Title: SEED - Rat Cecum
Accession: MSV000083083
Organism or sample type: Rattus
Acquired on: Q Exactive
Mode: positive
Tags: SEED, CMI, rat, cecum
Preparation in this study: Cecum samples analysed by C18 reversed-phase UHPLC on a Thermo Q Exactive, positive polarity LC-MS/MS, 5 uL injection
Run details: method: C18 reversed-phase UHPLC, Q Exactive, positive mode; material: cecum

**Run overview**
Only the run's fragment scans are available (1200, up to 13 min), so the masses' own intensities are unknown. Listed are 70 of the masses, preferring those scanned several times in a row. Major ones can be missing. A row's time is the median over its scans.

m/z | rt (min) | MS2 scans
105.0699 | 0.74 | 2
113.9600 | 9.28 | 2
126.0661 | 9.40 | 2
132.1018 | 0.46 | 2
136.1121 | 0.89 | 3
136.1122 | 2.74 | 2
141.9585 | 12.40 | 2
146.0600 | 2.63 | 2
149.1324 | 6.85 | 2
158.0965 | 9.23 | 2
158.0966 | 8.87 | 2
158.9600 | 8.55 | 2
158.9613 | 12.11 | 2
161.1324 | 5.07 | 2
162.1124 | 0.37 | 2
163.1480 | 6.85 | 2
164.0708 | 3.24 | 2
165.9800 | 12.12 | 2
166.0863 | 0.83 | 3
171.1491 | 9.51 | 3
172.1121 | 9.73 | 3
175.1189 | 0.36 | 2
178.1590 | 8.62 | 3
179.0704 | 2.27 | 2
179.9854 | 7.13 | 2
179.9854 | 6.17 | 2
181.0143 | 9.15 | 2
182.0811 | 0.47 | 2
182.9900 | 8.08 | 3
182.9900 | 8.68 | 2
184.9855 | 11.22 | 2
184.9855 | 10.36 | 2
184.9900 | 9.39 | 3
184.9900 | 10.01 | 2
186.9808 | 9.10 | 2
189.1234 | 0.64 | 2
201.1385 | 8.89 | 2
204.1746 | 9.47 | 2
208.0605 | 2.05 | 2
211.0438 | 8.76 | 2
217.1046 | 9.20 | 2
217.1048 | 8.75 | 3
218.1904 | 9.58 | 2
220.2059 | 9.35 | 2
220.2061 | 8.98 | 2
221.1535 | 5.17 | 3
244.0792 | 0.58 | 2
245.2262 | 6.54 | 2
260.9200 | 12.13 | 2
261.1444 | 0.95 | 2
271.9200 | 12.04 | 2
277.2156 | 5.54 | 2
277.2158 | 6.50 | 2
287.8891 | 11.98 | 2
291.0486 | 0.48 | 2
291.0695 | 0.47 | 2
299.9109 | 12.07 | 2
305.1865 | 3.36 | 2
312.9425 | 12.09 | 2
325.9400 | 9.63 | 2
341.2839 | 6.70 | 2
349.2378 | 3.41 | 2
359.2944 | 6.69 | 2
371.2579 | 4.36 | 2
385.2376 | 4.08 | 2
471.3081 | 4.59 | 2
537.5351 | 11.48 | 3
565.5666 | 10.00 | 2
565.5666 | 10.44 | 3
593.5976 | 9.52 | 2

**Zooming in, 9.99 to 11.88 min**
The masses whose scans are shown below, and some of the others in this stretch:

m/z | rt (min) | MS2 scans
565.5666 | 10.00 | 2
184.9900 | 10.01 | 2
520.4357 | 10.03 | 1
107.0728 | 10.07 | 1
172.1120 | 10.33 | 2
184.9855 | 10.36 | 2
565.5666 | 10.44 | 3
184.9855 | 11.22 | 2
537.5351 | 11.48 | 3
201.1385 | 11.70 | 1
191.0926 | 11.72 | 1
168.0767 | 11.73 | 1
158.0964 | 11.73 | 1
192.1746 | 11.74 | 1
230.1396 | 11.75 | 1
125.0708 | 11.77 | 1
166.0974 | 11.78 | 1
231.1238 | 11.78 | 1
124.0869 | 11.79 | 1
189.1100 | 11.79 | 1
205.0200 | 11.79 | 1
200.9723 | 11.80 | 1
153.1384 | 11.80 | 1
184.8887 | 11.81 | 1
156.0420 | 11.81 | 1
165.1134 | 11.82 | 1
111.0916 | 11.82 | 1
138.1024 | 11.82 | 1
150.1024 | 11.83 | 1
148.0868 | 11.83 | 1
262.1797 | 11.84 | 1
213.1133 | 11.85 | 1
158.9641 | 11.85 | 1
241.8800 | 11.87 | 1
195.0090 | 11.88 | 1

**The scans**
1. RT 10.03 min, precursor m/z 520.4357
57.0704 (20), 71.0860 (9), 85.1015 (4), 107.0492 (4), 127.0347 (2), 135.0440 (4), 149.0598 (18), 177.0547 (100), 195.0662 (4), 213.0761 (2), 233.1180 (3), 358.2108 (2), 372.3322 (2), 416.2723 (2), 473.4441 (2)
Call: Ion C32H58NO4+, likely [M+NH4]+ of C32H54O4; structure open. (p = 0.98).
Peaks:
  m/z 177.0547 C10H9O3+
  m/z 149.0598 C9H9O2+
  m/z 71.0860 C5H11+
  m/z 57.0704 C4H9+

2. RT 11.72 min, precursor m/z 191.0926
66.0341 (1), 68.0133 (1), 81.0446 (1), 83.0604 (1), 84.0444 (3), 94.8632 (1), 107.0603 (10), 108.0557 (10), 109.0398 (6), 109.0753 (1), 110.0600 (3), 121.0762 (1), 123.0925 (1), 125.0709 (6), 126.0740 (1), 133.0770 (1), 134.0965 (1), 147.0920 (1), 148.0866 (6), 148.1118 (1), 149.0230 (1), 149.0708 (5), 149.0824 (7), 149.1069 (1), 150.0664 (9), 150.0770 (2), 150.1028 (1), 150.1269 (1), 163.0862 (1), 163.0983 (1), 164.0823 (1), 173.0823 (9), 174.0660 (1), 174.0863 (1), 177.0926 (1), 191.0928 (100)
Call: Ion formula C9H11N4O+; adduct and structure open. (p = 1.00).
Peaks:
  m/z 191.0928 C9H11N4O+ (precursor)
  m/z 174.0660 C9H8N3O+
  m/z 173.0823 C9H9N4+
  m/z 164.0823 C8H10N3O+
  m/z 163.0983 C8H11N4+
  m/z 150.0664 C7H8N3O+
  m/z 149.0824 C7H9N4+
  m/z 149.0708 C8H9N2O+
  m/z 148.0866 C8H10N3+
  m/z 125.0709 C6H9N2O+
  m/z 123.0925 C7H11N2+
  m/z 121.0762 C7H9N2+
  m/z 109.0753 C6H9N2+
  m/z 109.0398 C5H5N2O+
  m/z 108.0557 C5H6N3+
  m/z 107.0603 C6H7N2+
  m/z 84.0444 C4H6NO+
  m/z 83.0604 C4H7N2+
  m/z 81.0446 C4H5N2+
  m/z 68.0133 C3H2NO+
  m/z 66.0341 C4H4N+

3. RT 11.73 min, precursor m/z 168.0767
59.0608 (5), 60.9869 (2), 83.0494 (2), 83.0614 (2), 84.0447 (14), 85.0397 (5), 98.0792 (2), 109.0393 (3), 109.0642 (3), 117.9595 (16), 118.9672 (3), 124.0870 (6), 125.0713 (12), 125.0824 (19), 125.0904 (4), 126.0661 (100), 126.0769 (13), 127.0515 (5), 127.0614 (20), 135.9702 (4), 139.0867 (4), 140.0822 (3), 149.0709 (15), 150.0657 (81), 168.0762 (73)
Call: Ion C7H10N3O2+, likely [M+H]+ of C7H9N3O2; structure open. (p = 0.97).
Peaks:
  m/z 168.0762 C7H10N3O2+ (precursor)
  m/z 150.0657 C7H8N3O+
  m/z 126.0661 C5H8N3O+
  m/z 125.0713 C6H9N2O+
  m/z 124.0870 C6H10N3+
  m/z 85.0397 C3H5N2O+
  m/z 84.0447 C4H6NO+
  m/z 59.0608 C2H7N2+
Candidates for C7H9N3O2 [M+H]+, with the chance of each:
  0.09 N-(6-methoxypyrimidin-4-yl)acetamide, COc1cc(NC(C)=O)ncn1
  0.04 N-(4-methyl-6-oxo-1H-pyrimidin-2-yl)acetamide, CC(=O)Nc1nc(C)cc(=O)[nH]1
  0.87 other

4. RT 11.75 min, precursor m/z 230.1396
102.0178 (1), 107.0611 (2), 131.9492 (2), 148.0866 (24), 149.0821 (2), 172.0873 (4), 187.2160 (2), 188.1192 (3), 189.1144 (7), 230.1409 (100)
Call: Ion C12H16N5+, likely [M+H]+ of C12H15N5; structure open. (p = 0.92).
Peaks:
  m/z 230.1409 C12H16N5+ (precursor)
  m/z 189.1144 C10H13N4+
  m/z 172.0873 C10H10N3+
  m/z 149.0821 C7H9N4+
  m/z 148.0866 C8H10N3+
  m/z 107.0611 C6H7N2+
Candidates for C12H15N5 [M+H]+, with the chance of each:
  0.32 Cc1cc(Nc2cc(C)nc(C)n2)nc(C)n1
  0.68 other

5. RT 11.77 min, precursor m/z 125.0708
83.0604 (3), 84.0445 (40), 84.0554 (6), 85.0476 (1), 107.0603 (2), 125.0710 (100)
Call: Ion formula C6H9N2O+; adduct and structure open. (p = 1.00). Likely class: Diazines.
Peaks:
  m/z 125.0710 C6H9N2O+ (precursor)
  m/z 107.0603 C6H7N2+
  m/z 84.0445 C4H6NO+
  m/z 83.0604 C4H7N2+

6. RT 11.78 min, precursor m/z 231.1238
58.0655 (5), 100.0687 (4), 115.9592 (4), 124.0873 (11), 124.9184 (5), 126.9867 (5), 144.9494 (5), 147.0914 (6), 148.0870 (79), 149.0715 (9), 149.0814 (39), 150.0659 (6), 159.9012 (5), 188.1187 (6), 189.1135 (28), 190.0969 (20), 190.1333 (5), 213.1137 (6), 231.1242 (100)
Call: Ion formula C12H15N4O+; adduct and structure open. (p = 0.99).
Peaks:
  m/z 231.1242 C12H15N4O+ (precursor)
  m/z 213.1137 C12H13N4+
  m/z 190.0969 C10H12N3O+
  m/z 189.1135 C10H13N4+
  m/z 188.1187 C11H14N3+
  m/z 150.0659 C7H8N3O+
  m/z 149.0814 C7H9N4+
  m/z 149.0715 C8H9N2O+
  m/z 148.0870 C8H10N3+
  m/z 147.0914 C9H11N2+
  m/z 124.0873 C6H10N3+
  m/z 58.0655 C3H8N+

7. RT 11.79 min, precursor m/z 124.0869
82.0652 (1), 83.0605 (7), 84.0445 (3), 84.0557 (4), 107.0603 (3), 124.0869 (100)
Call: Ion formula C6H10N3+; adduct and structure open. (p = 1.00).
Peaks:
  m/z 124.0869 C6H10N3+ (precursor)
  m/z 107.0603 C6H7N2+
  m/z 84.0557 C3H6N3+
  m/z 83.0605 C4H7N2+
  m/z 82.0652 C5H8N+

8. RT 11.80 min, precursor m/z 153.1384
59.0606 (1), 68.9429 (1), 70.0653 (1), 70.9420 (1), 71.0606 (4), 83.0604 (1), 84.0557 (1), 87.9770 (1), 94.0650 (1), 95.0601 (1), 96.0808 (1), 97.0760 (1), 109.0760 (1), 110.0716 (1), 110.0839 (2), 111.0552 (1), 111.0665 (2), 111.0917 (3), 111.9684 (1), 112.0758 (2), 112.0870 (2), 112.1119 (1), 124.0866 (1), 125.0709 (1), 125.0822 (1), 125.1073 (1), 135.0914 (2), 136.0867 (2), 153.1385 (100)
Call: Ion formula C9H17N2+; adduct and structure open. (p = 0.98).
Peaks:
  m/z 153.1385 C9H17N2+ (precursor)
  m/z 125.1073 C7H13N2+
  m/z 112.1119 C7H14N+
  m/z 111.0917 C6H11N2+
  m/z 109.0760 C6H9N2+
  m/z 97.0760 C5H9N2+
  m/z 96.0808 C6H10N+
  m/z 95.0601 C5H7N2+
  m/z 94.0650 C6H8N+
  m/z 83.0604 C4H7N2+
  m/z 71.0606 C3H7N2+
  m/z 70.0653 C4H8N+
  m/z 59.0606 C2H7N2+

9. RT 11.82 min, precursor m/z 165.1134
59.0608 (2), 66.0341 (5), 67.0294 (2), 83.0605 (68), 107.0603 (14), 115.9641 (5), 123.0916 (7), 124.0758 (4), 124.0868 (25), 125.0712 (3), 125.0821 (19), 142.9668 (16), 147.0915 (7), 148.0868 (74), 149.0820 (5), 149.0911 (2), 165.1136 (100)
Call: Ion formula C8H13N4+; adduct and structure open. (p = 1.00).
Peaks:
  m/z 165.1136 C8H13N4+ (precursor)
  m/z 149.0820 C7H9N4+
  m/z 148.0868 C8H10N3+
  m/z 125.0821 C5H9N4+
  m/z 124.0868 C6H10N3+
  m/z 123.0916 C7H11N2+
  m/z 107.0603 C6H7N2+
  m/z 83.0605 C4H7N2+
  m/z 66.0341 C4H4N+

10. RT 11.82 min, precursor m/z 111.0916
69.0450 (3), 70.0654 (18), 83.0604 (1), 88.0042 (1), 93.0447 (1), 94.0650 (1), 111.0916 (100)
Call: Ion formula C6H11N2+; adduct and structure open. (p = 1.00).
Peaks:
  m/z 111.0916 C6H11N2+ (precursor)
  m/z 94.0650 C6H8N+
  m/z 83.0604 C4H7N2+
  m/z 70.0654 C4H8N+
  m/z 69.0450 C3H5N2+

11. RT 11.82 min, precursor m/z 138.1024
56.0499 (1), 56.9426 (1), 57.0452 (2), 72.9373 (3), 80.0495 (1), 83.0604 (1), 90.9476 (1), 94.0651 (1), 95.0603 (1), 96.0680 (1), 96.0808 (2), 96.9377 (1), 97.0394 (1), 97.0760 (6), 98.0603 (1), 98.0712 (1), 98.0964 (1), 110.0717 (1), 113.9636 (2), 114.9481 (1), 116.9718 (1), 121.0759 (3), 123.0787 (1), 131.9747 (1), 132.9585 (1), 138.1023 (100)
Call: Ion formula C7H12N3+; adduct and structure open. (p = 0.99).
Peaks:
  m/z 138.1023 C7H12N3+ (precursor)
  m/z 121.0759 C7H9N2+
  m/z 110.0717 C5H8N3+
  m/z 98.0964 C6H12N+
  m/z 98.0712 C4H8N3+
  m/z 97.0760 C5H9N2+
  m/z 96.0808 C6H10N+
  m/z 95.0603 C5H7N2+
  m/z 94.0651 C6H8N+
  m/z 83.0604 C4H7N2+
  m/z 80.0495 C5H6N+
  m/z 57.0452 C2H5N2+
  m/z 56.0499 C3H6N+

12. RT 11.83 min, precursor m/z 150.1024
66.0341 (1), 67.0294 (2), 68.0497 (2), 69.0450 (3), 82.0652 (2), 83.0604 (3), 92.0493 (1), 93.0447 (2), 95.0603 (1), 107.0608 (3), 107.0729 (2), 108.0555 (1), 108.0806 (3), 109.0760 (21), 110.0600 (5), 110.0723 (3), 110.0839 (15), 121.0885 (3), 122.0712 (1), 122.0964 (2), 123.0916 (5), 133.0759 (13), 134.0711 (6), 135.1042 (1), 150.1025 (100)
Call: Ion formula C8H12N3+; adduct and structure open. (p = 1.00).
Peaks:
  m/z 150.1025 C8H12N3+ (precursor)
  m/z 134.0711 C7H8N3+
  m/z 133.0759 C8H9N2+
  m/z 123.0916 C7H11N2+
  m/z 109.0760 C6H9N2+
  m/z 108.0806 C7H10N+
  m/z 107.0729 C7H9N+•
  m/z 107.0608 C6H7N2+
  m/z 93.0447 C5H5N2+
  m/z 92.0493 C6H6N+
  m/z 83.0604 C4H7N2+
  m/z 82.0652 C5H8N+
  m/z 69.0450 C3H5N2+
  m/z 68.0497 C4H6N+
  m/z 67.0294 C3H3N2+

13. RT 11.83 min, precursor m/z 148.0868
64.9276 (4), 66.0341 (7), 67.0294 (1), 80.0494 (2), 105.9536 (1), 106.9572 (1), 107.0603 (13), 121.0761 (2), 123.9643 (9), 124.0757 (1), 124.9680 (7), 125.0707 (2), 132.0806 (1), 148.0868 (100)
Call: Ion formula C8H10N3+; adduct and structure open. (p = 1.00).
Peaks:
  m/z 148.0868 C8H10N3+ (precursor)
  m/z 121.0761 C7H9N2+
  m/z 107.0603 C6H7N2+
  m/z 80.0494 C5H6N+
  m/z 67.0294 C3H3N2+
  m/z 66.0341 C4H4N+

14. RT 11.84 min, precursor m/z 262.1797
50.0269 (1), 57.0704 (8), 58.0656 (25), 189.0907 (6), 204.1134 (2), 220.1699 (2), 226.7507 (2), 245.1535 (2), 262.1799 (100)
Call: Ion formula C16H24NO2+; adduct and structure open. (p = 1.00).
Peaks:
  m/z 262.1799 C16H24NO2+ (precursor)
  m/z 245.1535 C16H21O2+
  m/z 220.1699 C14H22NO+
  m/z 189.0907 C12H13O2+
  m/z 58.0656 C3H8N+
  m/z 57.0704 C4H9+

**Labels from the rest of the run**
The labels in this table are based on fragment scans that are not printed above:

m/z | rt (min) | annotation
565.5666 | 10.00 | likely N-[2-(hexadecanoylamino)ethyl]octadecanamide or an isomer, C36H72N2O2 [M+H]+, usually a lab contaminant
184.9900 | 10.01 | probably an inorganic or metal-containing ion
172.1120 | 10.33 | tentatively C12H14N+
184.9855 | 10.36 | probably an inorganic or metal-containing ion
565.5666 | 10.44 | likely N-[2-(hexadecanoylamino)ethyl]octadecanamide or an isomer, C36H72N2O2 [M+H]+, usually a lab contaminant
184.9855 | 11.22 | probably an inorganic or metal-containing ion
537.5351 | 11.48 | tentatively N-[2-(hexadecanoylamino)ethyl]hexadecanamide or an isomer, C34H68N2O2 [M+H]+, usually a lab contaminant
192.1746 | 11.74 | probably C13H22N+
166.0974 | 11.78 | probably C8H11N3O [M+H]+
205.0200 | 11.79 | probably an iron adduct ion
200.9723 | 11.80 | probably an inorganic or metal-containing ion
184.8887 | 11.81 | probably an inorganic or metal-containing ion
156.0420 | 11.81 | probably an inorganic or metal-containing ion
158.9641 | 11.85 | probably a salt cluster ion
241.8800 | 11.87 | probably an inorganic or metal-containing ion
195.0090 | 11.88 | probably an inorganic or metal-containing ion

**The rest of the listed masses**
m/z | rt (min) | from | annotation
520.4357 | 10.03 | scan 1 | probably C32H54O4 [M+NH4]+
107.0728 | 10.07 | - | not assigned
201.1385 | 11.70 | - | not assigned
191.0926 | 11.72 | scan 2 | C9H11N4O+
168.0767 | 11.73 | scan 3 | probably C7H9N3O2 [M+H]+
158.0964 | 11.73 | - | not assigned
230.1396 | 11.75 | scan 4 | probably C12H15N5 [M+H]+
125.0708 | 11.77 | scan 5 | C6H9N2O+
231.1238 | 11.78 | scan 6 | C12H15N4O+
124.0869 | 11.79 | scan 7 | C6H10N3+
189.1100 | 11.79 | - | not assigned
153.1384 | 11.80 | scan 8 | C9H17N2+
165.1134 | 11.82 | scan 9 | C8H13N4+
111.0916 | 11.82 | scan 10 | C6H11N2+
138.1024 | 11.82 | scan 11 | C7H12N3+
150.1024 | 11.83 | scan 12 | C8H12N3+
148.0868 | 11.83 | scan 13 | C8H10N3+
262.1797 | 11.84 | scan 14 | C16H24NO2+
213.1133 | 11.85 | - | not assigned